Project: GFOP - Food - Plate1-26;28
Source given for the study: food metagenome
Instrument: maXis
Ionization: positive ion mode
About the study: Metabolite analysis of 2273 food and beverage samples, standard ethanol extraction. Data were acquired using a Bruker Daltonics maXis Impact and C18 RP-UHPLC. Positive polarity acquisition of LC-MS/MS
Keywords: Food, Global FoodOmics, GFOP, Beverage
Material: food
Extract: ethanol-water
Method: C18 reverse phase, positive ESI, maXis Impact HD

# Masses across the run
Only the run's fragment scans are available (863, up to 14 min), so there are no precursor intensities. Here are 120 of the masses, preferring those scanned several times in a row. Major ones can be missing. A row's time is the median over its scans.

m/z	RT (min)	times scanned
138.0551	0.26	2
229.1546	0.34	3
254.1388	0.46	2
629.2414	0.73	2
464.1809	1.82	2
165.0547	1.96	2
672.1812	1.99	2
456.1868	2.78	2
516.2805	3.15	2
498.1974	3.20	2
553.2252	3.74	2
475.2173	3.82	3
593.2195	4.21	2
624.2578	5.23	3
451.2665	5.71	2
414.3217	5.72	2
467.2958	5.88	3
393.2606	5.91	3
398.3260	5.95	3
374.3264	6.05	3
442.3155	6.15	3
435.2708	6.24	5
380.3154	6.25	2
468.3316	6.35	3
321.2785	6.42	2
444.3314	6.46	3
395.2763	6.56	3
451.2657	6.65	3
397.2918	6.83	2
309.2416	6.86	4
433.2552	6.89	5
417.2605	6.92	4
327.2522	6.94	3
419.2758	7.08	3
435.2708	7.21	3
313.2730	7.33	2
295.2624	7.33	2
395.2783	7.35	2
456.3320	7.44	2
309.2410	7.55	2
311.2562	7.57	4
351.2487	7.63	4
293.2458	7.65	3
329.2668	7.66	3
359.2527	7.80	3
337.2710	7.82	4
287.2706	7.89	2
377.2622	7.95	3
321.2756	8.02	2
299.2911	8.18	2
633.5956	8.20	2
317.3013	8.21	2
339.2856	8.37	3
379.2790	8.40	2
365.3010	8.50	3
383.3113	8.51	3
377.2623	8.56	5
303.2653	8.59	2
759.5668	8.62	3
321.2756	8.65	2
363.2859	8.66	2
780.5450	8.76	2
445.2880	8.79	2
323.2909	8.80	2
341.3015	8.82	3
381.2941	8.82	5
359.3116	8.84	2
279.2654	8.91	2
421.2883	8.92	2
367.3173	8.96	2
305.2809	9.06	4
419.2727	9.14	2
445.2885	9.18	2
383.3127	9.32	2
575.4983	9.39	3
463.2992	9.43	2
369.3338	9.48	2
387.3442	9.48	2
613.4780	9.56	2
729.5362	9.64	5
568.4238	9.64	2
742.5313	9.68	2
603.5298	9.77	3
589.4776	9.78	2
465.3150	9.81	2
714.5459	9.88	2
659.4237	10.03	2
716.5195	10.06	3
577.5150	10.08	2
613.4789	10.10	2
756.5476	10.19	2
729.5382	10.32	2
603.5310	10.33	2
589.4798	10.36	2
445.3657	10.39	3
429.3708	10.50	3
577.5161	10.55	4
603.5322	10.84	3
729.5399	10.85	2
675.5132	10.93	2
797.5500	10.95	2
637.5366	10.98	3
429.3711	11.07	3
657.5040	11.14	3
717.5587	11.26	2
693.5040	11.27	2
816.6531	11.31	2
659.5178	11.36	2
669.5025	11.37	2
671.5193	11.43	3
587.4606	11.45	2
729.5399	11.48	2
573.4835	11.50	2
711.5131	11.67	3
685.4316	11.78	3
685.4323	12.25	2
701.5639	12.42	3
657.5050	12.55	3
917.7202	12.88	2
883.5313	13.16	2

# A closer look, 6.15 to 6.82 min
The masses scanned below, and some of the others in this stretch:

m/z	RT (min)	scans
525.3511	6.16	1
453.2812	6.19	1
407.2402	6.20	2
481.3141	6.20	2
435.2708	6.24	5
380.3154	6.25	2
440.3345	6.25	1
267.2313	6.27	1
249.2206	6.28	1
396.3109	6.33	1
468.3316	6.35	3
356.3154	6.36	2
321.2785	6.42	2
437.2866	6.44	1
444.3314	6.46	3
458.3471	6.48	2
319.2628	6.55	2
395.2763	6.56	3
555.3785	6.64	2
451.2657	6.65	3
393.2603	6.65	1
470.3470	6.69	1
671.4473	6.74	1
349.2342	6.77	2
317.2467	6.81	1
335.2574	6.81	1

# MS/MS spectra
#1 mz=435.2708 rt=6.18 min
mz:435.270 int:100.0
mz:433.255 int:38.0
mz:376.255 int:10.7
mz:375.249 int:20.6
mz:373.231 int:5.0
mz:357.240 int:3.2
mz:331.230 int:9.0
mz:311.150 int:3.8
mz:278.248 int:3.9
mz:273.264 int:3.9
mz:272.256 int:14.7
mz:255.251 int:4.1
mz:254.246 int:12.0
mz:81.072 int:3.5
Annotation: Tentative composition C23H40NaO6+.

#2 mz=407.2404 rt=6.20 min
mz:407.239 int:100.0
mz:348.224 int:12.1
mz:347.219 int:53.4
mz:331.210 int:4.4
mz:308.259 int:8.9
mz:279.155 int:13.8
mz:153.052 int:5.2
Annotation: Tentative composition C21H36NaO6+. Another ion of the same compound would help confirm this.
Annotated peaks: 153.052 C6H10NaO3+ | 279.155 C14H24NaO4+ | 347.219 C19H32NaO4+ (C2H4O2 lost) | 407.239 precursor

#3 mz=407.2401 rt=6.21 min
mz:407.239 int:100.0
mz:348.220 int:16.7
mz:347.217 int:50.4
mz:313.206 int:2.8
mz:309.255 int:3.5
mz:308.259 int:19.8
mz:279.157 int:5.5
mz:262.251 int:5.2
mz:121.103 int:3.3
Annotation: Tentative composition C21H36NaO6+. Another ion of the same compound would help confirm this.
Annotated peaks: 121.103 C9H13+ | 347.217 C19H32NaO4+ (C2H4O2 lost) | 407.239 precursor

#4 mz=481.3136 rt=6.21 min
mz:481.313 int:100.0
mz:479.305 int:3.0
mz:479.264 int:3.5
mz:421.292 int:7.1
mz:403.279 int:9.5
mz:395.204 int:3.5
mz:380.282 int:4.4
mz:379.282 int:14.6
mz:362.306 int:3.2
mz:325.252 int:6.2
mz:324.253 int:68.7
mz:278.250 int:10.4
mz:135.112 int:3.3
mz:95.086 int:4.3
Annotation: A weak lead: LPC 15:1, C23H46NO7P, [M+H]+. What was isolated is the M+1 isotope of that ion.

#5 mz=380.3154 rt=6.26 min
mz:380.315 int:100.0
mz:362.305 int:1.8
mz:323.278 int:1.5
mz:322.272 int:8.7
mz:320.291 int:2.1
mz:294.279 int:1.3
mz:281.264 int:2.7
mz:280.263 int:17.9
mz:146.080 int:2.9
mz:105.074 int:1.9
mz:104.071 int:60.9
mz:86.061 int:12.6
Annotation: The ion is C23H42NO3+.
Annotated peaks: 86.061 C4H8NO+ | 104.071 C4H10NO2+ | 146.080 C6H12NO3+ | 280.263 C18H34NO+ | 322.272 C20H36NO2+ (C3H6O lost) | 380.315 precursor

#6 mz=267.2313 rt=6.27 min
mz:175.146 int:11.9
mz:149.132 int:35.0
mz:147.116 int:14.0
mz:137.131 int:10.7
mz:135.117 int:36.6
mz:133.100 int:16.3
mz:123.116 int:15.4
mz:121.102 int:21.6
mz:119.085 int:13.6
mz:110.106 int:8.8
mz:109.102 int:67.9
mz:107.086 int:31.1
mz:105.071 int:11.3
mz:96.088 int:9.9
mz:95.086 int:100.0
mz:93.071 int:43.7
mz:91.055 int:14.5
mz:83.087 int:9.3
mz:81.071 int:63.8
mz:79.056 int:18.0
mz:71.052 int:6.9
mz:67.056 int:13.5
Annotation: The ion is C17H31O2+.
Annotated peaks: 79.056 C6H7+ | 81.071 C6H9+ | 83.087 C6H11+ | 91.055 C7H7+ | 93.071 C7H9+ | 95.086 C7H11+ | 105.071 C8H9+ | 107.086 C8H11+ | 109.102 C8H13+ | 119.085 C9H11+ | 121.102 C9H13+ | 123.116 C9H15+ | 133.100 C10H13+ | 135.117 C10H15+ | 137.131 C10H17+ | 149.132 C11H17+

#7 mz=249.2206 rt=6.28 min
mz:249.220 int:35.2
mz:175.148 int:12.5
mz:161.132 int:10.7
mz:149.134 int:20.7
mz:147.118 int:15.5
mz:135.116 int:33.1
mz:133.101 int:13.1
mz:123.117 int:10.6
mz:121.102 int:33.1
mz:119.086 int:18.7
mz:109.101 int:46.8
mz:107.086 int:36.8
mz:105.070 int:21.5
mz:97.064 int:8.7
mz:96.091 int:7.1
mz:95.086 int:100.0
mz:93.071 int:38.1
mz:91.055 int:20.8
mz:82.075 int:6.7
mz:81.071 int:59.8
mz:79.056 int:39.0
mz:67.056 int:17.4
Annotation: The ion is C17H29O+.
Annotated peaks: 67.056 C5H7+ | 79.056 C6H7+ | 81.071 C6H9+ | 91.055 C7H7+ | 93.071 C7H9+ | 95.086 C7H11+ | 97.064 C6H9O+ | 105.070 C8H9+ | 107.086 C8H11+ | 109.101 C8H13+ | 119.086 C9H11+ | 121.102 C9H13+ | 123.117 C9H15+ | 133.101 C10H13+ | 135.116 C10H15+ | 147.118 C11H15+ | 149.134 C11H17+ | 161.132 C12H17+ (C5H12O lost) | 175.148 C13H19+ (C4H10O lost) | 249.220 precursor

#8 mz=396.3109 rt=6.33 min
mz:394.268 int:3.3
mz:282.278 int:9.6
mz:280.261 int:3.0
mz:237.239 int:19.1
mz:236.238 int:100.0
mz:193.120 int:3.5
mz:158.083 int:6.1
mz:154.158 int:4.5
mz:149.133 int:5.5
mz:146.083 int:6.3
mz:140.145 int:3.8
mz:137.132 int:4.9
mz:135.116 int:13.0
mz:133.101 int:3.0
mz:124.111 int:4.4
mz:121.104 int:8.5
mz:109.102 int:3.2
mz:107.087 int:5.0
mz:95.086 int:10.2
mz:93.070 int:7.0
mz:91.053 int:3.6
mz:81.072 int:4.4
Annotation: The ion is C23H42NO4+.
Annotated peaks: 93.070 C7H9+ | 95.086 C7H11+ | 107.087 C8H11+ | 124.111 C8H14N+ | 135.116 C10H15+ | 137.132 C10H17+ | 146.083 C6H12NO3+ | 149.133 C11H17+ | 154.158 C10H20N+ | 158.083 C7H12NO3+ | 236.238 C16H30N+ | 282.278 C18H36NO+

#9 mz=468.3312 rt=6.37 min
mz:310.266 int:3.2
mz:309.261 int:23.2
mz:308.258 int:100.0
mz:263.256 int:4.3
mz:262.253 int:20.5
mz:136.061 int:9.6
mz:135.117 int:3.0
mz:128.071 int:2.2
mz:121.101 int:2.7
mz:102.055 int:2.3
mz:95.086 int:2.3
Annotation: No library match. Ranked ion formulas (unconfirmed): C26H46NO6+, score 0.60. Assuming C26H46NO6+: assigned product ions: 308.258 C19H34NO2+, 262.253 C18H32N+, 136.061 C4H10NO4+.

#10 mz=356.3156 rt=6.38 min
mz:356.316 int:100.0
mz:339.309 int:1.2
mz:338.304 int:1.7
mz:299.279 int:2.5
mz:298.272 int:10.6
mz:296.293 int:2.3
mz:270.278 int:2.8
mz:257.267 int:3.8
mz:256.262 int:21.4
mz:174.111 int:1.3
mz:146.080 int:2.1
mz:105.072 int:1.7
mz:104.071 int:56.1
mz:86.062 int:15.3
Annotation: The ion is C21H42NO3+.
Annotated peaks: 86.062 C4H8NO+ | 104.071 C4H10NO2+ | 256.262 C16H34NO+ | 270.278 C17H36NO+ (C4H6O2 lost) | 296.293 C19H38NO+ (C2H4O2 lost) | 298.272 C18H36NO2+ (C3H6O lost) | 356.316 precursor

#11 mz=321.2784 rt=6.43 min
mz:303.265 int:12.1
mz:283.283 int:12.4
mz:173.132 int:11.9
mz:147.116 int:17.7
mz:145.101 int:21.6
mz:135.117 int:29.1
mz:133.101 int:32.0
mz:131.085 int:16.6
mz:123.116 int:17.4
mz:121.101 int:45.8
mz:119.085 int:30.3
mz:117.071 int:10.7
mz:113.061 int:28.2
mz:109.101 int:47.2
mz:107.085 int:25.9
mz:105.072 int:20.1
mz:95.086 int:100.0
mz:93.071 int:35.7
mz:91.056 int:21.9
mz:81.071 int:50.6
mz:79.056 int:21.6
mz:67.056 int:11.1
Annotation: The ion is C21H37O2+.
Annotated peaks: 79.056 C6H7+ | 81.071 C6H9+ | 91.056 C7H7+ | 93.071 C7H9+ | 95.086 C7H11+ | 105.072 C8H9+ | 107.085 C8H11+ | 109.101 C8H13+ | 113.061 C6H9O2+ | 117.071 C9H9+ | 119.085 C9H11+ | 121.101 C9H13+ | 123.116 C9H15+ | 131.085 C10H11+ | 133.101 C10H13+ | 135.117 C10H15+ | 145.101 C11H13+ | 147.116 C11H15+ | 173.132 C13H17+

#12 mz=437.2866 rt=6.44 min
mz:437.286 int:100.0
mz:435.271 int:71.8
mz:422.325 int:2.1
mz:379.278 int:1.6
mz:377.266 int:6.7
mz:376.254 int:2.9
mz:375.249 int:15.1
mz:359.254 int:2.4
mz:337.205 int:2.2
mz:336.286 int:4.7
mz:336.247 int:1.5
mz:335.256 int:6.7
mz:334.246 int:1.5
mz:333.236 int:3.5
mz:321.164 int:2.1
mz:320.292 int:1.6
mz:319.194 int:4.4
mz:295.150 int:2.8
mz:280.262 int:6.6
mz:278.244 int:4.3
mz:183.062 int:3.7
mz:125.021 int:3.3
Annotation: Tentative composition C23H42NaO6+.

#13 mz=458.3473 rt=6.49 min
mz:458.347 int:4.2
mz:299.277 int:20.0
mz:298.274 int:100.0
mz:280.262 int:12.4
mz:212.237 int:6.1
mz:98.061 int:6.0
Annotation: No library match. Ranked ion formulas (unconfirmed): C25H48NO6+, score 0.70. The first would be C25H47NO6 as [M+H]+. Assuming C25H48NO6+: assigned ions: 298.274 C18H36NO2+, 280.262 C18H34NO+, 212.237 C14H30N+, 98.061 C5H8NO+.

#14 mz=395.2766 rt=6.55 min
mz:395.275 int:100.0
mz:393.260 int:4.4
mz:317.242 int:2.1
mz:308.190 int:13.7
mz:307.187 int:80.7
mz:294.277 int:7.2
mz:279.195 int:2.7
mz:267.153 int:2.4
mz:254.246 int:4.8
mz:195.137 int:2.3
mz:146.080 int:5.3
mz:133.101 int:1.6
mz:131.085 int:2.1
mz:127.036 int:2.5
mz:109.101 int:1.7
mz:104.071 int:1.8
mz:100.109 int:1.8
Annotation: Tentative composition C23H39O5+. This scan alone may not settle the call.
Annotated peaks: 307.187 C18H27O4+ (C5H12O lost) | 395.275 precursor

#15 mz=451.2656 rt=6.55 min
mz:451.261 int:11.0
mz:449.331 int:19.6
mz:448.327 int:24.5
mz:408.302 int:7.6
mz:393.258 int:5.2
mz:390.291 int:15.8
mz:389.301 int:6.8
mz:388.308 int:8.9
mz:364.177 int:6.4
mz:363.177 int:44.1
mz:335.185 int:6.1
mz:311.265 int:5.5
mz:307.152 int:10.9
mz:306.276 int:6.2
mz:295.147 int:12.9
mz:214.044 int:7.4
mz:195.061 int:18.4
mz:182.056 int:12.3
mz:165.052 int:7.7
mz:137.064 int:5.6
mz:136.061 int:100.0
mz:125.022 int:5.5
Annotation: Tentative composition C23H40NaO7+. This scan alone may not settle the call. Some main peaks are unassigned, so the spectrum may be mixed.

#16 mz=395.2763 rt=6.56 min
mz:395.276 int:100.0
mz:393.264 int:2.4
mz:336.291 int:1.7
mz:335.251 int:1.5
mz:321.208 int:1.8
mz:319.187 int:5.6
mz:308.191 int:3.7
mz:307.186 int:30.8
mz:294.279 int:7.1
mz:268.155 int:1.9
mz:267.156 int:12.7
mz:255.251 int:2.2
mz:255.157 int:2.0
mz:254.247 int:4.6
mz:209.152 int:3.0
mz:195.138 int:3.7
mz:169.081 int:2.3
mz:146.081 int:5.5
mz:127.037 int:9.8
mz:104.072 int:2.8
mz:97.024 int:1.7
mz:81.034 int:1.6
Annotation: Tentative composition C23H39O5+. This scan alone may not settle the call.

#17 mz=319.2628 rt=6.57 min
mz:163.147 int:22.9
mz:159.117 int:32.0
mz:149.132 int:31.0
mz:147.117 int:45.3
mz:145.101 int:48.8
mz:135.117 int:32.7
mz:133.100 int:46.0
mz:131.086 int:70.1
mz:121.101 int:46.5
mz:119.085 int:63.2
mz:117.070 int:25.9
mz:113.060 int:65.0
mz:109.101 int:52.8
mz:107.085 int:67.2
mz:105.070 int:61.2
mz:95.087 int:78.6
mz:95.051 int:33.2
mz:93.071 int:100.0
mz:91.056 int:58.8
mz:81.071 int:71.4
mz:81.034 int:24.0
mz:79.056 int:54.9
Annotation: The ion is C21H35O2+.
Annotated peaks: 79.056 C6H7+ | 81.034 C5H5O+ | 81.071 C6H9+ | 91.056 C7H7+ | 93.071 C7H9+ | 95.051 C6H7O+ | 95.087 C7H11+ | 105.070 C8H9+ | 107.085 C8H11+ | 109.101 C8H13+ | 113.060 C6H9O2+ | 117.070 C9H9+ | 119.085 C9H11+ | 121.101 C9H13+ | 131.086 C10H11+ | 133.100 C10H13+ | 135.117 C10H15+ | 145.101 C11H13+ | 147.117 C11H15+ | 149.132 C11H17+ | 159.117 C12H15+ | 163.147 C12H19+

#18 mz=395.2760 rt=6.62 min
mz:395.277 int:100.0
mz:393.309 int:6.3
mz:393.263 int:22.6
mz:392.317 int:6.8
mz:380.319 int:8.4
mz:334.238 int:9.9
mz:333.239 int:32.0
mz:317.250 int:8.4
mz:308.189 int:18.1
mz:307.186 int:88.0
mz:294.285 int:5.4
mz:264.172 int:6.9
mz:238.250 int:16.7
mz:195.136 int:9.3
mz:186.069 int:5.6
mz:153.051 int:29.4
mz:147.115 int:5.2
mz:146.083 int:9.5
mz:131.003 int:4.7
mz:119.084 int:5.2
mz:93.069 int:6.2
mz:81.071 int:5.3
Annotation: Tentative composition C23H39O5+. This scan alone may not settle the call.

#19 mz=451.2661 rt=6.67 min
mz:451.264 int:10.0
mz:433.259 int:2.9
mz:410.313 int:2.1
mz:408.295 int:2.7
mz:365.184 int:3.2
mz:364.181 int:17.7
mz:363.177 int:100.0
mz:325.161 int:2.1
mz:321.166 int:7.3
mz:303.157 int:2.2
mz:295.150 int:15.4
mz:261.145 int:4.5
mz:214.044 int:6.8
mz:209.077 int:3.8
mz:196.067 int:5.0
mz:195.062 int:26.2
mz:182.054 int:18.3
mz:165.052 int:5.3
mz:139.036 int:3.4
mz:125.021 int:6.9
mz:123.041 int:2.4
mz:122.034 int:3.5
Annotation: Likely formula C23H40O7 ([M+Na]+, ion C23H40NaO7+). This scan alone may not settle the call.
Annotated peaks: 125.021 C4H6NaO3+ | 165.052 C7H10NaO3+ | 195.062 C8H12NaO4+ | 261.145 C14H22NaO3+ | 295.150 C14H24NaO5+ | 321.166 C16H26NaO5+ | 363.177 C18H28NaO6+ (C5H12O lost) | 451.264 precursor

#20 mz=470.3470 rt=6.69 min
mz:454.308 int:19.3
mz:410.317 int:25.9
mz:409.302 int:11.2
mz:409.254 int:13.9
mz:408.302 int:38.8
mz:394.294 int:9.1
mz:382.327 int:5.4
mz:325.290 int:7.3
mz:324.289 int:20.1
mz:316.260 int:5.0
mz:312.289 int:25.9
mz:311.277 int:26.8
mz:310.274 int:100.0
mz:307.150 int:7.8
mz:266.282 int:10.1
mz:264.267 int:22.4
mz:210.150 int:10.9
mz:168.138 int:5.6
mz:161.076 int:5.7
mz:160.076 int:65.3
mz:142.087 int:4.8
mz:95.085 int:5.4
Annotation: Tentative composition C26H48NO6+.
Annotated peaks: 95.085 C7H11+ | 142.087 C7H12NO2+ | 160.076 C10H10NO+ | 168.138 C10H18NO+ | 210.150 C12H20NO2+ | 264.267 C18H34N+ | 266.282 C18H36N+ | 310.274 C19H36NO2+ | 312.289 C19H38NO2+ | 324.289 C20H38NO2+ | 394.294 C23H40NO4+ (C3H8O2 lost)

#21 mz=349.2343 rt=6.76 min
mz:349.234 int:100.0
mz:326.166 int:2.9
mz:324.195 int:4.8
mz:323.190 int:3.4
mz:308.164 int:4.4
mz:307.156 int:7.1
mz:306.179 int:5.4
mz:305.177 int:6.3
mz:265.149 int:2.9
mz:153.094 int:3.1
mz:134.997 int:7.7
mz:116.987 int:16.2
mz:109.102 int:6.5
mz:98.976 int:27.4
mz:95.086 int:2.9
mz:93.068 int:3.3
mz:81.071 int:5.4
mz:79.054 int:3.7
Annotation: The ion is C19H34NaO4+. Another ion of the same compound would help confirm this.

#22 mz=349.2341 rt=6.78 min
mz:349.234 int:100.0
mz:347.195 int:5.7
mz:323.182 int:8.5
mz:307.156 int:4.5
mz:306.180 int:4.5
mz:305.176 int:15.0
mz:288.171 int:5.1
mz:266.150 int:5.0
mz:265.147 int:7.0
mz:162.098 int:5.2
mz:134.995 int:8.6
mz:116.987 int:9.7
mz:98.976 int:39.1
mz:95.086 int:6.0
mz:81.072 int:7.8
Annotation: The ion is C19H34NaO4+. Another ion of the same compound would help confirm this.

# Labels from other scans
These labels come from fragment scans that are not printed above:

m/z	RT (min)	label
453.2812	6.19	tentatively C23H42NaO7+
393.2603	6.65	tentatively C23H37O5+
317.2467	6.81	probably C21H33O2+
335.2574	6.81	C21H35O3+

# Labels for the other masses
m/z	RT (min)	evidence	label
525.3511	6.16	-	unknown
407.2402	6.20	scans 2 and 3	tentatively C21H36NaO6+
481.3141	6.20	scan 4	perhaps an isotope peak of C23H47NO7P+
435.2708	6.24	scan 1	tentatively C23H40NaO6+
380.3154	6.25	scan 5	C23H42NO3+
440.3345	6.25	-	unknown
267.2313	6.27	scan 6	C17H31O2+
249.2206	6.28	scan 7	C17H29O+
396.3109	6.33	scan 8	C23H42NO4+
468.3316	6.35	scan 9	unknown
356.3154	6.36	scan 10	C21H42NO3+
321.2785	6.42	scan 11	C21H37O2+
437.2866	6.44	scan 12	tentatively C23H42NaO6+
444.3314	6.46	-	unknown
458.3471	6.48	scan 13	unknown
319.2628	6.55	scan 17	C21H35O2+
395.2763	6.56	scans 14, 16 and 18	tentatively C23H39O5+
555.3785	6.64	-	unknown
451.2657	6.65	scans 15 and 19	probably C23H40O7 [M+Na]+
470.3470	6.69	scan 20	tentatively C26H48NO6+
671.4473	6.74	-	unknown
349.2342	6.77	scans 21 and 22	probably C19H34NaO4+